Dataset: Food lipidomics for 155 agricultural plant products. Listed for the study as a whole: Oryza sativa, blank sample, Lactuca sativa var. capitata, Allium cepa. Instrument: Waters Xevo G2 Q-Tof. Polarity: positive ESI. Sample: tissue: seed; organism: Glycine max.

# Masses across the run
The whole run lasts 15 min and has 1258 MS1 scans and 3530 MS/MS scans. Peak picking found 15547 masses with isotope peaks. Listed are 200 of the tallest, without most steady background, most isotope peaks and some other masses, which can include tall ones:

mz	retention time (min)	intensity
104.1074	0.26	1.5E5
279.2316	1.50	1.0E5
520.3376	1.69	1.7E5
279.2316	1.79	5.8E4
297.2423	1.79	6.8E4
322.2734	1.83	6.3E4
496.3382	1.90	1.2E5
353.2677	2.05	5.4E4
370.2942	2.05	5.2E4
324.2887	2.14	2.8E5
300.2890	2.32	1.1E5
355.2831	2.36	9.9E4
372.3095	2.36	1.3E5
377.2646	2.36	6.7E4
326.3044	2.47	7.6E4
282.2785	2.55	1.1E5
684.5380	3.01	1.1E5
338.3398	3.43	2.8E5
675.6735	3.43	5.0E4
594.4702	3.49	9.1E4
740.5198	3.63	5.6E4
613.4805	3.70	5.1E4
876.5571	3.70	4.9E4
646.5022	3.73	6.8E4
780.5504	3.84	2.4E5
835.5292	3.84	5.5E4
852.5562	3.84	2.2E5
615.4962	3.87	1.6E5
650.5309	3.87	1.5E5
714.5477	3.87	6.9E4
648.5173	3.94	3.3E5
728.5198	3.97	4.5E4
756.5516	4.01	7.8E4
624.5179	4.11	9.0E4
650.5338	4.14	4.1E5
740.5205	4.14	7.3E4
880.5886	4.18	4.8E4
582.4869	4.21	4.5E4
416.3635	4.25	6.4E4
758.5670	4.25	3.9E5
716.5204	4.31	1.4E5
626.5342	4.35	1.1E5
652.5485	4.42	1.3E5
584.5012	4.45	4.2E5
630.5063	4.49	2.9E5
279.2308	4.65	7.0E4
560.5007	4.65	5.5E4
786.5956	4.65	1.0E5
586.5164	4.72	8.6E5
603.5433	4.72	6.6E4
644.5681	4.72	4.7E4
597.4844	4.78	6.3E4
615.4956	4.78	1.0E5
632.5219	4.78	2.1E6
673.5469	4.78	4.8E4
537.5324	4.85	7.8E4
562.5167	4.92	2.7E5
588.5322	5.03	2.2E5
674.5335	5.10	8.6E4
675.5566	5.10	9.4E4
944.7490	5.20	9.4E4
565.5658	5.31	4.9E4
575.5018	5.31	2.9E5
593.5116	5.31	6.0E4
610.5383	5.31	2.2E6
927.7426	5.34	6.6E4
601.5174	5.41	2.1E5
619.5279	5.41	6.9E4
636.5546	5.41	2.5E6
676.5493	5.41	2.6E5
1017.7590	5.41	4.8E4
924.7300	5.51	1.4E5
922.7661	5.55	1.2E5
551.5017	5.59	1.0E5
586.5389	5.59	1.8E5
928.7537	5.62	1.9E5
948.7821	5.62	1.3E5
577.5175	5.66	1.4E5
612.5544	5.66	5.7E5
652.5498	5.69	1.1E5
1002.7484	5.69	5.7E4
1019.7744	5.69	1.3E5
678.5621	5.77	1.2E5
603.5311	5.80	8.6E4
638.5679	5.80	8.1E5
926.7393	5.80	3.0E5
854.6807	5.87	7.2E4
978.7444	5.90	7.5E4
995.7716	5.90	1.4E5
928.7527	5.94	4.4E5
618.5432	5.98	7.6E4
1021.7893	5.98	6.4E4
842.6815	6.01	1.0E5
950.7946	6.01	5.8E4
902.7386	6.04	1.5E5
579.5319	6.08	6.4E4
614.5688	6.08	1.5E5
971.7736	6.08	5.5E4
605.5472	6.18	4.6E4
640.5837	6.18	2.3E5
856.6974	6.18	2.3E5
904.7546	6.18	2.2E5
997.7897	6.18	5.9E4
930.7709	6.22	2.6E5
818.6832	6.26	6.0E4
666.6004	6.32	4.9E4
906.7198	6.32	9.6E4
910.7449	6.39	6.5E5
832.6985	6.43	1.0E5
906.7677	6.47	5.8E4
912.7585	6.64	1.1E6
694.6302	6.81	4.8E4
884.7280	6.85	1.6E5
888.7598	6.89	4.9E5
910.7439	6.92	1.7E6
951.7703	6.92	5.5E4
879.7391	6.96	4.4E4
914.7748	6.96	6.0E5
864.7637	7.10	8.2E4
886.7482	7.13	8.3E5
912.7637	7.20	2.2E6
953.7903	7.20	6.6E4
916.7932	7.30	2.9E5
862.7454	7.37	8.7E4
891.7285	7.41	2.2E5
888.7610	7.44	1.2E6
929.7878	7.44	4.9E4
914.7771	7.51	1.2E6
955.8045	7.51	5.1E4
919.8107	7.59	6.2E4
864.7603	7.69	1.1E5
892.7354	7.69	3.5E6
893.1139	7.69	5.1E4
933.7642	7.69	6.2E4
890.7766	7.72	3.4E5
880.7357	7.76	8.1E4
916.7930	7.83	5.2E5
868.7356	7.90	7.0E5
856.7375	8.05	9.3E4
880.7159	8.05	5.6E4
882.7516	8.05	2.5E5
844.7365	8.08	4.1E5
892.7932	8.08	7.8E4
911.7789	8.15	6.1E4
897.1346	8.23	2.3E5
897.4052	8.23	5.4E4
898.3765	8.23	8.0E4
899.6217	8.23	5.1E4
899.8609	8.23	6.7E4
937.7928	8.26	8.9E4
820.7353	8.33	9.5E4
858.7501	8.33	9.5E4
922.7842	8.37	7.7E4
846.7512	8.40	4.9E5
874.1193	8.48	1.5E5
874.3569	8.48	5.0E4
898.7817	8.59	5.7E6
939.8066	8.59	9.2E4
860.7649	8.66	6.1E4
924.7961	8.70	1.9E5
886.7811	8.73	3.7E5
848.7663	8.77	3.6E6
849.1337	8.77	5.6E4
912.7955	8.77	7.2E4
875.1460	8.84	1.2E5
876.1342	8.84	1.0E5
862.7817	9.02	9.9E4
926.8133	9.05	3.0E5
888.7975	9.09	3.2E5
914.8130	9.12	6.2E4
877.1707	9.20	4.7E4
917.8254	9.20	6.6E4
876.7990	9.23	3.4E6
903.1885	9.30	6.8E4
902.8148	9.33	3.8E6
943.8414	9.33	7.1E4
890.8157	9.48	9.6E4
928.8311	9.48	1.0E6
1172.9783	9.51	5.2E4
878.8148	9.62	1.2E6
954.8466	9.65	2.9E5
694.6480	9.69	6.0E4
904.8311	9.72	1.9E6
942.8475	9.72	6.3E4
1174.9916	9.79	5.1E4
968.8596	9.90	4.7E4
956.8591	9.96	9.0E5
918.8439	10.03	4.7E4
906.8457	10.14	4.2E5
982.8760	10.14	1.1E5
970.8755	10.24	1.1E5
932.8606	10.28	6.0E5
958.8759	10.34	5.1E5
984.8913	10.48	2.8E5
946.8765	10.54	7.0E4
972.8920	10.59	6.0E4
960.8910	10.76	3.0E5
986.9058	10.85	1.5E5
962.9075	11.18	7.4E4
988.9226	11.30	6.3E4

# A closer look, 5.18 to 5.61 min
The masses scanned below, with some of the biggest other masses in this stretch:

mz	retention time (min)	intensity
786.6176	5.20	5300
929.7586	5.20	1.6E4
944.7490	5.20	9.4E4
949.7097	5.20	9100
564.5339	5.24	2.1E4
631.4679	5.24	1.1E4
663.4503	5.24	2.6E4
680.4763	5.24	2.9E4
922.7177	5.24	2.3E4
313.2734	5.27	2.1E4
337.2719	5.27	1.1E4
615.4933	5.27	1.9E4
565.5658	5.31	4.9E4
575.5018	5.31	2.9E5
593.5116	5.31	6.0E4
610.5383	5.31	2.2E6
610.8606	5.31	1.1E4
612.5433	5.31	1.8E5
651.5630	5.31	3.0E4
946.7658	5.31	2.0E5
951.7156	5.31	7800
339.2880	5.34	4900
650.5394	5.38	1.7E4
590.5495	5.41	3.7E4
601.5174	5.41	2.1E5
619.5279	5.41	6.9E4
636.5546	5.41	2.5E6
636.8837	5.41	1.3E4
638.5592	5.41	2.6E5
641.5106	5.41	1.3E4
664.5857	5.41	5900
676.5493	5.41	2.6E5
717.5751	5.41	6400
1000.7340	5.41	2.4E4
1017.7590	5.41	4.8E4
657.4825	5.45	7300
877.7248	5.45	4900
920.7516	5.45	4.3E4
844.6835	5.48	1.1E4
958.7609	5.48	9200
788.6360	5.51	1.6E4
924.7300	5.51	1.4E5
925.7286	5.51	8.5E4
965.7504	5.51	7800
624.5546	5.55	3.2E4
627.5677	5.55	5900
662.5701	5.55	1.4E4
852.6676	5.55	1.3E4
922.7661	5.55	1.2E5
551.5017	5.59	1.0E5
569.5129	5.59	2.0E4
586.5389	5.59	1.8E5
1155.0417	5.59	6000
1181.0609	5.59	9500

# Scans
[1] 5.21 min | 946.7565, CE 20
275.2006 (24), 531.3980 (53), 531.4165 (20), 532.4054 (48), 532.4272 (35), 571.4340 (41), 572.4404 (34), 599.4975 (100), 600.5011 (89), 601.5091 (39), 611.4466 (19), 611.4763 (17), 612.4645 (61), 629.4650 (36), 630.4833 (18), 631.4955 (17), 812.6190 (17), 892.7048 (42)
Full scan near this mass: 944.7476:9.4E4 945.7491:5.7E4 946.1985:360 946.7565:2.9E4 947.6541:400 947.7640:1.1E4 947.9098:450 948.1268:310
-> The ion is C57H102NO9+. The selected precursor is its M+2 isotope peak.

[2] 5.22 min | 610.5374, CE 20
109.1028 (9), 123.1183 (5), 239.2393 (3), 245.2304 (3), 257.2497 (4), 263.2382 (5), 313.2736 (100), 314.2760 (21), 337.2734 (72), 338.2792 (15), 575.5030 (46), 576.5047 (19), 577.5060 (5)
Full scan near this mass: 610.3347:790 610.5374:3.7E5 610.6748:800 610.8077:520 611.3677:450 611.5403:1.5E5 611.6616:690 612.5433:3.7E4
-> Level 3: DG 16:0_18:2 | C37H68O5 | [M+NH4]+.
Assigned peaks: 575.5030 C37H67O4+ (H2O + NH3 lost); 337.2734 C21H37O3+; 313.2736 C19H37O3+; 263.2382 C18H31O+

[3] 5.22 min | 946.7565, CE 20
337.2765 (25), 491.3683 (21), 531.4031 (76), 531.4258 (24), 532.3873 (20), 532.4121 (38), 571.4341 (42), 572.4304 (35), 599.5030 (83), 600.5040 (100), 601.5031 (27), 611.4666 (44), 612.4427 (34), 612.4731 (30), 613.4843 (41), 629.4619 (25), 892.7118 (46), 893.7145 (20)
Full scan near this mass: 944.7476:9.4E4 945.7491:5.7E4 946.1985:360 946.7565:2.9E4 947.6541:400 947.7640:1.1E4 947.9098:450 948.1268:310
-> Best ion formula, uncertain: C57H102NO9+. The selected precursor is its M+2 isotope peak.

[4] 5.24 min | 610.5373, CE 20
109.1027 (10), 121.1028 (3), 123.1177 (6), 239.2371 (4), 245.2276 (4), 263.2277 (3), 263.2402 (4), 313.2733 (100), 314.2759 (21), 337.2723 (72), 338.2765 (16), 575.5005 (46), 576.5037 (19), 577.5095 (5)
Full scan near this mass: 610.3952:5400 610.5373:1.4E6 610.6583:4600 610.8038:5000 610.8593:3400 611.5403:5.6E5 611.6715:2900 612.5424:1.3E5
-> [M+NH4]+ of DG 16:0_18:2, C37H68O5 (rule-based lipid annotation).
Assigned peaks: 575.5005 C37H67O4+ (H2O + NH3 lost); 337.2723 C21H37O3+; 313.2733 C19H37O3+; 245.2276 C18H29+

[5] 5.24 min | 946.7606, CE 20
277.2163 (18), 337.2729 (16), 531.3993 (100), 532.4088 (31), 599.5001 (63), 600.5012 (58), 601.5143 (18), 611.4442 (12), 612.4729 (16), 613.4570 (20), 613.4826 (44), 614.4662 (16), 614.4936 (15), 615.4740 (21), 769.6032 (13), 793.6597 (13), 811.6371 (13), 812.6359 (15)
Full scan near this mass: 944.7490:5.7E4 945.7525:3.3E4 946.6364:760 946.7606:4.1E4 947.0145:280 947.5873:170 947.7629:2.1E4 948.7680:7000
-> Best ion formula, uncertain: C57H104NO9+. Class: Glycerolipids. A better scan would help confirm this.
Assigned peaks: 793.6597 C48H89O8+ (C9H15NO lost); 769.6032 C44H83NO9+•; 614.4936 C39H66O5+•; 614.4662 C34H64NO8+; 613.4826 C39H65O5+; 613.4570 C34H63NO8+•; 612.4729 C39H64O5+•; 600.5012 C38H66NO4+; 599.5001 C39H67O4+; 337.2729 C21H37O3+; 277.2163 C18H29O2+

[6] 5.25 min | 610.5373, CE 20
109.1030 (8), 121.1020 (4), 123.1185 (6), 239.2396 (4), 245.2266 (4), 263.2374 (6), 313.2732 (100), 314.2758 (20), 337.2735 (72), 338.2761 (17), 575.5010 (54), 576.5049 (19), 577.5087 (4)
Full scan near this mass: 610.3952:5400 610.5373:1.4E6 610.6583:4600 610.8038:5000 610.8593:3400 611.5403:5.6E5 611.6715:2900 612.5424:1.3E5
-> Fragments are those of a diacylglycerol. Mass fits DG 16:0_18:2, C37H68O5, as [M+NH4]+.
Assigned peaks: 575.5010 C37H67O4+ (H2O + NH3 lost); 337.2735 C21H37O3+; 313.2732 C19H37O3+; 263.2374 C18H31O+; 245.2266 C18H29+

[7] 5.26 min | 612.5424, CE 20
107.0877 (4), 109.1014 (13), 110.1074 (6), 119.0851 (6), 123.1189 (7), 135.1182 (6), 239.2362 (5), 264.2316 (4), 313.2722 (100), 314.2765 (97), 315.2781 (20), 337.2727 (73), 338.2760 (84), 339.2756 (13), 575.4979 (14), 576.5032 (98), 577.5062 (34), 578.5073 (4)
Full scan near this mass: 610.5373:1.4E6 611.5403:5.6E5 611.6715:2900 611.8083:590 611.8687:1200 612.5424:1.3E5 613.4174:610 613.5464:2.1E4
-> Fragments with one fitting formula: 119.0851 C9H11+, 109.1014 C8H13+. No formula scored well. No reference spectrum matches.

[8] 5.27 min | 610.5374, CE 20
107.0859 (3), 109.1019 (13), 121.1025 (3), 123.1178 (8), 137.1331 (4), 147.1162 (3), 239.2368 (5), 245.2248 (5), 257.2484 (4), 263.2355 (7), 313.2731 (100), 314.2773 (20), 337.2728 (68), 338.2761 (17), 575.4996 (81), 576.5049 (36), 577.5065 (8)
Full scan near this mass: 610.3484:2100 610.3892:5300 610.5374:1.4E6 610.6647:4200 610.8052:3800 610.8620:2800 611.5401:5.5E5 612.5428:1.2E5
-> [M+NH4]+ of DG 16:0_18:2, C37H68O5 (rule-based lipid annotation).
Assigned peaks: 337.2728 C21H37O3+; 313.2731 C19H37O3+; 263.2355 C18H31O+; 239.2368 C16H31O+; 109.1019 C8H13+

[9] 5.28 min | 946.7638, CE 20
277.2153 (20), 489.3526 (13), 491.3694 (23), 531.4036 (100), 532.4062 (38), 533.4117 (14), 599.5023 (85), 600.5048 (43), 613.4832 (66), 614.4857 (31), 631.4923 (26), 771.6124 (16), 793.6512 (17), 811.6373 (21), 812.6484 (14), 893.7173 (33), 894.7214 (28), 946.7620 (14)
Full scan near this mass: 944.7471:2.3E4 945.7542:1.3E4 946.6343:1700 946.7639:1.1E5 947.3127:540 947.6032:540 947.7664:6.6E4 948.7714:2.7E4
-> The ion is C57H104NO9+.
Assigned peaks: 946.7620 precursor; 894.7214 C56H96NO7+; 812.6484 C51H88O7+•; 793.6512 C48H89O8+ (C9H15NO lost); 771.6124 C48H83O7+ (C9H21NO2 lost); 631.4923 C39H67O6+; 613.4832 C39H65O5+; 599.5023 C39H67O4+; 531.4036 C33H55O5+; 491.3694 C37H47+; 489.3526 C37H45+; 277.2153 C18H29O2+

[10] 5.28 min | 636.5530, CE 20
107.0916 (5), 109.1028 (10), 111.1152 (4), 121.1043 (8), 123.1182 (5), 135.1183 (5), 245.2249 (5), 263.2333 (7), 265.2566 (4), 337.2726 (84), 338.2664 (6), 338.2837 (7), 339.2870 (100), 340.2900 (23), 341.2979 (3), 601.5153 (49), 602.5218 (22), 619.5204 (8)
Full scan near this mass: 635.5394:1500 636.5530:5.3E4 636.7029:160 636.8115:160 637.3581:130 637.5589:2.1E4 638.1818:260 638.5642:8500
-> [M+NH4]+ of DG 18:1_18:2, C39H70O5 (rule-based lipid annotation).
Assigned peaks: 338.2837 C24H36N+; 337.2726 C21H37O3+; 245.2249 C18H29+

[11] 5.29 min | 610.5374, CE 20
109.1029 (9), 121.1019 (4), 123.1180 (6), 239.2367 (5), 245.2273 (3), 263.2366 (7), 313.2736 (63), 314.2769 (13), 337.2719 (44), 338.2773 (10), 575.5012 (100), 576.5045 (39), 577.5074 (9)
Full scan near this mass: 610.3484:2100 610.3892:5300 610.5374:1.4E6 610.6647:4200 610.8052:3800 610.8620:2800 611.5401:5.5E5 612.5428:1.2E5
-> Fragments are those of a diacylglycerol. Mass fits DG 16:0_18:2, C37H68O5, as [M+NH4]+.
Assigned peaks: 575.5012 C37H67O4+ (H2O + NH3 lost); 337.2719 C21H37O3+; 313.2736 C19H37O3+; 263.2366 C18H31O+; 239.2367 C16H31O+

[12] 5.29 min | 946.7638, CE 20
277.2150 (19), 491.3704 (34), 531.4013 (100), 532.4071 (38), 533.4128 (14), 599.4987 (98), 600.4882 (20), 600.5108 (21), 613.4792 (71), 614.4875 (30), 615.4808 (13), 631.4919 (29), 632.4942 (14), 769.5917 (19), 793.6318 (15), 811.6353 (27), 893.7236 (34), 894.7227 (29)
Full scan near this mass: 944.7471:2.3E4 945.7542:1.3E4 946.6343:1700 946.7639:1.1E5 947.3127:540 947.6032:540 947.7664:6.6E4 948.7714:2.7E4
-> The ion is C57H104NO9+.
Assigned peaks: 894.7227 C56H96NO7+; 893.7236 C57H97O7+ (2 H2O + NH3 lost); 631.4919 C39H67O6+; 614.4875 C39H66O5+•; 613.4792 C39H65O5+; 600.5108 C39H68O4+•; 531.4013 C33H55O5+; 277.2150 C18H29O2+

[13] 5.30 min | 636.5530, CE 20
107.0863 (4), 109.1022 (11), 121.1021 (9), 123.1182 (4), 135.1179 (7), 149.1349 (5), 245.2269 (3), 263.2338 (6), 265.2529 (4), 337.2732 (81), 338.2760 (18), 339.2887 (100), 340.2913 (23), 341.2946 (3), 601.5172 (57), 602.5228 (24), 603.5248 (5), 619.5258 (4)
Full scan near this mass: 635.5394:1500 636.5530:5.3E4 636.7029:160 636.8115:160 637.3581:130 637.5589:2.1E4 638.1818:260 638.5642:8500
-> Fragments are those of a diacylglycerol. Mass fits DG 18:1_18:2, C39H70O5, as [M+NH4]+.
Assigned peaks: 601.5172 C39H69O4+ (H2O + NH3 lost); 339.2887 C21H39O3+; 337.2732 C21H37O3+; 265.2529 C18H33O+; 109.1022 C8H13+; 107.0863 C8H11+

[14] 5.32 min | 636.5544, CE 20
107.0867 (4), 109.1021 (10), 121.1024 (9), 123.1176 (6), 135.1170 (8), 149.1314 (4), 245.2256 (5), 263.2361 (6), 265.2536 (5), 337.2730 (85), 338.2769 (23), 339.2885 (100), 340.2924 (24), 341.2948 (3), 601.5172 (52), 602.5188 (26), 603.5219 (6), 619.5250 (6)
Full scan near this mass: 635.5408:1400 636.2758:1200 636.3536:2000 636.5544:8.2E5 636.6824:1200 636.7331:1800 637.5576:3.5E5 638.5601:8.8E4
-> Fragments are those of a diacylglycerol. Mass fits DG 18:1_18:2, C39H70O5, as [M+NH4]+.
Assigned peaks: 601.5172 C39H69O4+ (H2O + NH3 lost); 339.2885 C21H39O3+; 337.2730 C21H37O3+; 265.2536 C18H33O+; 263.2361 C18H31O+; 245.2256 C18H29+; 109.1021 C8H13+

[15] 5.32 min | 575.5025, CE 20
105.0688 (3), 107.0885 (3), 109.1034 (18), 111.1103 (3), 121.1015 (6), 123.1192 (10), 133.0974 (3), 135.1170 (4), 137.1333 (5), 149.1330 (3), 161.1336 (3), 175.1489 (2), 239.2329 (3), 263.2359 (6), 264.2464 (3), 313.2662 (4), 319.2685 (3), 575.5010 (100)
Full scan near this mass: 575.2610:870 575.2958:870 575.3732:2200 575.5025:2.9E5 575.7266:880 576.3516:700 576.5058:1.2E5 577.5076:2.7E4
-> Elutes with scan 2, and the two masses fit one molecule, C37H68O5, as [M+NH4]+ there and [M+H-H2O]+ here. The ion is then C37H67O4+.

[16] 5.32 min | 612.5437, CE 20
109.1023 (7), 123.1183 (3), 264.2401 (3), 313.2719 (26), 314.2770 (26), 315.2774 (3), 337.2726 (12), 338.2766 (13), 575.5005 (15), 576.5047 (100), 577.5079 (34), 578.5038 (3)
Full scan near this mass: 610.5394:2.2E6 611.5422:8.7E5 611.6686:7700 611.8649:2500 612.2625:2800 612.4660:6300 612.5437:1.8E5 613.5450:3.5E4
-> The ion is C37H72NO5+. The selected precursor is its M+2 isotope peak.

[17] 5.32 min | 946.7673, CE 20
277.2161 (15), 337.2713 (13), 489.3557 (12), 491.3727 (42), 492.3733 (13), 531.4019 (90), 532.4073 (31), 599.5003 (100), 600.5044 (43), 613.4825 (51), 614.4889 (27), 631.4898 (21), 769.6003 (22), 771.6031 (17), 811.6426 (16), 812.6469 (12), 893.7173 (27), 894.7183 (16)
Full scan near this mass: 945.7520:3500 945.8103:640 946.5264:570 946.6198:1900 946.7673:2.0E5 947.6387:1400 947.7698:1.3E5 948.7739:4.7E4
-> Best ion formula, uncertain: C57H104NO9+.
Assigned peaks: 894.7183 C56H96NO7+; 771.6031 C47H81NO7+•; 631.4898 C39H67O6+; 614.4889 C39H66O5+•; 613.4825 C39H65O5+; 599.5003 C39H67O4+; 531.4019 C33H55O5+; 491.3727 C30H51O5+; 489.3557 C30H49O5+; 277.2161 C18H29O2+

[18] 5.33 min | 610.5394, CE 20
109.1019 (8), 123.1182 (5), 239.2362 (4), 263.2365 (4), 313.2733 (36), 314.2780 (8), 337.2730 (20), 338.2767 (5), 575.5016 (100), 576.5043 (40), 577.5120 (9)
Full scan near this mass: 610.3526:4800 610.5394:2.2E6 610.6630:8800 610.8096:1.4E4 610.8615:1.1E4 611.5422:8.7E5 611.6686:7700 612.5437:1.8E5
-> [M+NH4]+ of DG 16:0_18:2, C37H68O5 (rule-based lipid annotation). Double-bond positions are not determined.
Assigned peaks: 575.5016 C37H67O4+ (H2O + NH3 lost); 337.2730 C21H37O3+; 313.2733 C19H37O3+; 263.2365 C18H31O+; 239.2362 C16H31O+; 109.1019 C8H13+

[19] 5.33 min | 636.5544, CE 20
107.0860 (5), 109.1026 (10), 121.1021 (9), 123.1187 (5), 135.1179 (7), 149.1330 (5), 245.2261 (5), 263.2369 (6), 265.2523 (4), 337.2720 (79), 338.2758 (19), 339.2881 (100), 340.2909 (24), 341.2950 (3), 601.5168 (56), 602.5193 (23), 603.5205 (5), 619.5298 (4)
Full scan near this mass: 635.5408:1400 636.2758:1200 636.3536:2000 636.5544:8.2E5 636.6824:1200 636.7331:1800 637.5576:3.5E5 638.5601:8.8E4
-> DG 18:1_18:2, C39H70O5, [M+NH4]+; diacylglycerol by its class-specific fragments.
Assigned peaks: 619.5298 C39H71O5+ (NH3 lost); 601.5168 C39H69O4+ (H2O + NH3 lost); 339.2881 C21H39O3+; 337.2720 C21H37O3+; 265.2523 C18H33O+; 263.2369 C18H31O+; 245.2261 C18H29+; 149.1330 C11H17+; 107.0860 C8H11+

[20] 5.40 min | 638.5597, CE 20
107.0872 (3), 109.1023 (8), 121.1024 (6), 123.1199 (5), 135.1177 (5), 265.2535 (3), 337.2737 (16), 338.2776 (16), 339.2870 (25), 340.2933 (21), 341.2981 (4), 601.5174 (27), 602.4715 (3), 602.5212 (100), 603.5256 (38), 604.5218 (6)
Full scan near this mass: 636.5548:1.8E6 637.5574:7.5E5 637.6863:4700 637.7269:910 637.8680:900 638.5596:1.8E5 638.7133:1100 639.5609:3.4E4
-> Best ion formula, uncertain: C39H74NO5+. The selected precursor is its M+2 isotope peak.

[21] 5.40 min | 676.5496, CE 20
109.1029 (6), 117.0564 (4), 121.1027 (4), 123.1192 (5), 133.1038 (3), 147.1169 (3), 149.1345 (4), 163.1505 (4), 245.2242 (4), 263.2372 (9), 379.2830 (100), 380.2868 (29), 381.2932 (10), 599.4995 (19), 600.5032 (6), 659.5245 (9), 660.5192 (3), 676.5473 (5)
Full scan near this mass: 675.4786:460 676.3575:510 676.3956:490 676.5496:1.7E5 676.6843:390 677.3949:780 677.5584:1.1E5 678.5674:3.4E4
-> Best ion formula, uncertain: C41H74NO6+.
Assigned peaks: 676.5473 precursor; 659.5245 C41H71O6+ (NH3 lost); 379.2830 C23H39O4+; 263.2372 C18H31O+

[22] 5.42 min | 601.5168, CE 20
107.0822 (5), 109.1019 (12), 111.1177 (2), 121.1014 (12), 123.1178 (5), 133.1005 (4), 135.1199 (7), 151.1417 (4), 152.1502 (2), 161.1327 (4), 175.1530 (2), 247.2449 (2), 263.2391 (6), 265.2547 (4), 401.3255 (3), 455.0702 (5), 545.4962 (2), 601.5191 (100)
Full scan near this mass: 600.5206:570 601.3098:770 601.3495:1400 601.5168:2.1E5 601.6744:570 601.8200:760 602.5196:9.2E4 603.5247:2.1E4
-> Elutes with scan 13, whose fragments include this mass, so it may be a piece broken off in the ion source. From this scan alone: Best ion formula, uncertain: C39H69O4+.

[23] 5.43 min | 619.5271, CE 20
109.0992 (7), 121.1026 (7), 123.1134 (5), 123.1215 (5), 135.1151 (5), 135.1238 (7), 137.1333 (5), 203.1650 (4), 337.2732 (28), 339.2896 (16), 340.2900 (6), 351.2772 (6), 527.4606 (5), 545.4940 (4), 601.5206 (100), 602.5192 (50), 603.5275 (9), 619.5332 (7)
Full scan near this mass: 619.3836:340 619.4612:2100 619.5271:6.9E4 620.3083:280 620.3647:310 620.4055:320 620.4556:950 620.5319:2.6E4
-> Appears at about the same time as scan 10, and the two masses fit one molecule, C39H70O5, as [M+NH4]+ there and [M+H]+ here. The ion is then C39H71O5+.
Assigned peaks: 619.5332 precursor; 601.5206 C39H69O4+ (H2O lost); 545.4940 C36H65O3+ (C3H6O2 lost); 339.2896 C21H39O3+; 337.2732 C21H37O3+; 203.1650 C11H23O3+; 137.1333 C10H17+

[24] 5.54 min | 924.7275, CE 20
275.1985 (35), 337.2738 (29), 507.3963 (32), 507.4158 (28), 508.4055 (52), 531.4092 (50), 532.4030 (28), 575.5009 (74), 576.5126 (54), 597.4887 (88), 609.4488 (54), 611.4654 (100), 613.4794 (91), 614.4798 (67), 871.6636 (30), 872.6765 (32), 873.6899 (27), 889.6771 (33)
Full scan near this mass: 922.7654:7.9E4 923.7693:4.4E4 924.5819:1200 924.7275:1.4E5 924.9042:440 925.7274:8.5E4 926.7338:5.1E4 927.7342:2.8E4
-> The ion is C57H98NO8+. A better scan would help confirm this.
Assigned peaks: 872.6765 C56H90NO6+; 614.4798 C38H64NO5+; 613.4794 C39H65O5+; 611.4654 C39H63O5+; 609.4488 C39H61O5+; 597.4887 C39H65O4+; 576.5126 C40H66NO+; 575.5009 C37H67O4+; 532.4030 C32H54NO5+; 531.4092 C36H53NO2+•; 508.4055 C38H52+•; 507.3963 C38H51+; 337.2738 C21H37O3+

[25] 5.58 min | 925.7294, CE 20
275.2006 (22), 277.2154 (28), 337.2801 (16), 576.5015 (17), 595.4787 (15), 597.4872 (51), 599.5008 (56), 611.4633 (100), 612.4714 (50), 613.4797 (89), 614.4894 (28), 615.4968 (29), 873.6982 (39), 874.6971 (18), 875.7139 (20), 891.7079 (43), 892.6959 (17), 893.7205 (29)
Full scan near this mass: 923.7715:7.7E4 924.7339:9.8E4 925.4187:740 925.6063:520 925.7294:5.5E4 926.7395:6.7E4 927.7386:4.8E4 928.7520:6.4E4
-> Best ion formula, uncertain: C57H98NO8+.

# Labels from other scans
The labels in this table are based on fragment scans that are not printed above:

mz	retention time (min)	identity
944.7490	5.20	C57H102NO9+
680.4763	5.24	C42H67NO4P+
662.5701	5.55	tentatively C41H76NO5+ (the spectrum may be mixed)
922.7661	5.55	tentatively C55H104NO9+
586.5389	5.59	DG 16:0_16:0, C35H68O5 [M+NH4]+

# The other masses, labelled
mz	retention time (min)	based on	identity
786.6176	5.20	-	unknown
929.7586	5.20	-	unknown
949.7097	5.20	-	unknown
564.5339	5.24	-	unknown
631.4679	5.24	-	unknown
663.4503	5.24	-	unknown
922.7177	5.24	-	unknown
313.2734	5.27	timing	probably an in-source fragment of the molecule that gives 610.5383 (DG 16:0_18:2)
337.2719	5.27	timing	probably an in-source fragment of the molecule that gives 610.5383 (DG 16:0_18:2)
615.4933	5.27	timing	probably [M+Na]+ of the molecule that gives 610.5383 (DG 16:0_18:2)
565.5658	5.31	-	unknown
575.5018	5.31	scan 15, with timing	probably [M+H-H2O]+ of the molecule that gives 610.5383 (DG 16:0_18:2)
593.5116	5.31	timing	probably [M+H]+ of the molecule that gives 610.5383 (DG 16:0_18:2)
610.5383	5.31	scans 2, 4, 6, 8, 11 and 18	DG 16:0_18:2, C37H68O5 [M+NH4]+
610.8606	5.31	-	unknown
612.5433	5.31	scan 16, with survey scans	probably an isotope peak of 610.5383
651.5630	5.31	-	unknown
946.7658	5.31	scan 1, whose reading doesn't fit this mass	unknown
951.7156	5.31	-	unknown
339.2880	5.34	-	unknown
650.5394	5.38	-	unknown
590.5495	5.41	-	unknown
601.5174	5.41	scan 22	tentatively C39H69O4+
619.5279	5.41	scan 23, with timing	probably [M+H]+ of the molecule that gives 636.5546 (DG 18:1_18:2)
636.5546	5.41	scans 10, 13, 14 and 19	DG 18:1_18:2, C39H70O5 [M+NH4]+
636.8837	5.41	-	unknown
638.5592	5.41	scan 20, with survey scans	probably an isotope peak of 636.5546
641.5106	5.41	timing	probably [M+Na]+ of the molecule that gives 636.5546 (DG 18:1_18:2)
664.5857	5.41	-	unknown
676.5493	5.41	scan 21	tentatively C41H74NO6+
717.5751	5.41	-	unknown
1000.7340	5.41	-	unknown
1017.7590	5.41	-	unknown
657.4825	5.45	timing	probably [M+K]+ of the molecule that gives 636.5546 (DG 18:1_18:2)
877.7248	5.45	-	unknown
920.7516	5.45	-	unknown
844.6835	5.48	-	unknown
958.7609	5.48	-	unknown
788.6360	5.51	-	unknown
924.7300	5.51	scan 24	probably C57H98NO8+
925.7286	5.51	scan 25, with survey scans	probably an isotope peak of 924.7300
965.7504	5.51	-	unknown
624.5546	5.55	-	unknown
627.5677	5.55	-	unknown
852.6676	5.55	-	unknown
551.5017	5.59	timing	probably [M+H-H2O]+ of the molecule that gives 586.5389 (DG 16:0_16:0)
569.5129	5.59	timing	probably [M+H]+ of the molecule that gives 586.5389 (DG 16:0_16:0)
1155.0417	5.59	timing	probably [2M+NH4]+ of the molecule that gives 586.5389 (DG 16:0_16:0)
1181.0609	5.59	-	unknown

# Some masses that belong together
- At 5.31 min, 6 masses probably come from one molecule, DG 16:0_18:2 (C37H68O5): 610.5383 [M+NH4]+, 593.5116 [M+H]+, 615.4933 [M+Na]+, 575.5018 [M+H-H2O]+, 313.2734 fragment and 337.2719 fragment.
- At 5.41 min, 4 masses probably come from one molecule, DG 18:1_18:2 (C39H70O5): 636.5546 [M+NH4]+, 619.5279 [M+H]+, 641.5106 [M+Na]+ and 657.4825 [M+K]+.
- At 5.59 min, 4 masses probably come from one molecule, DG 16:0_16:0 (C35H68O5): 586.5389 [M+NH4]+, 569.5129 [M+H]+, 551.5017 [M+H-H2O]+ and 1155.0417 [2M+NH4]+.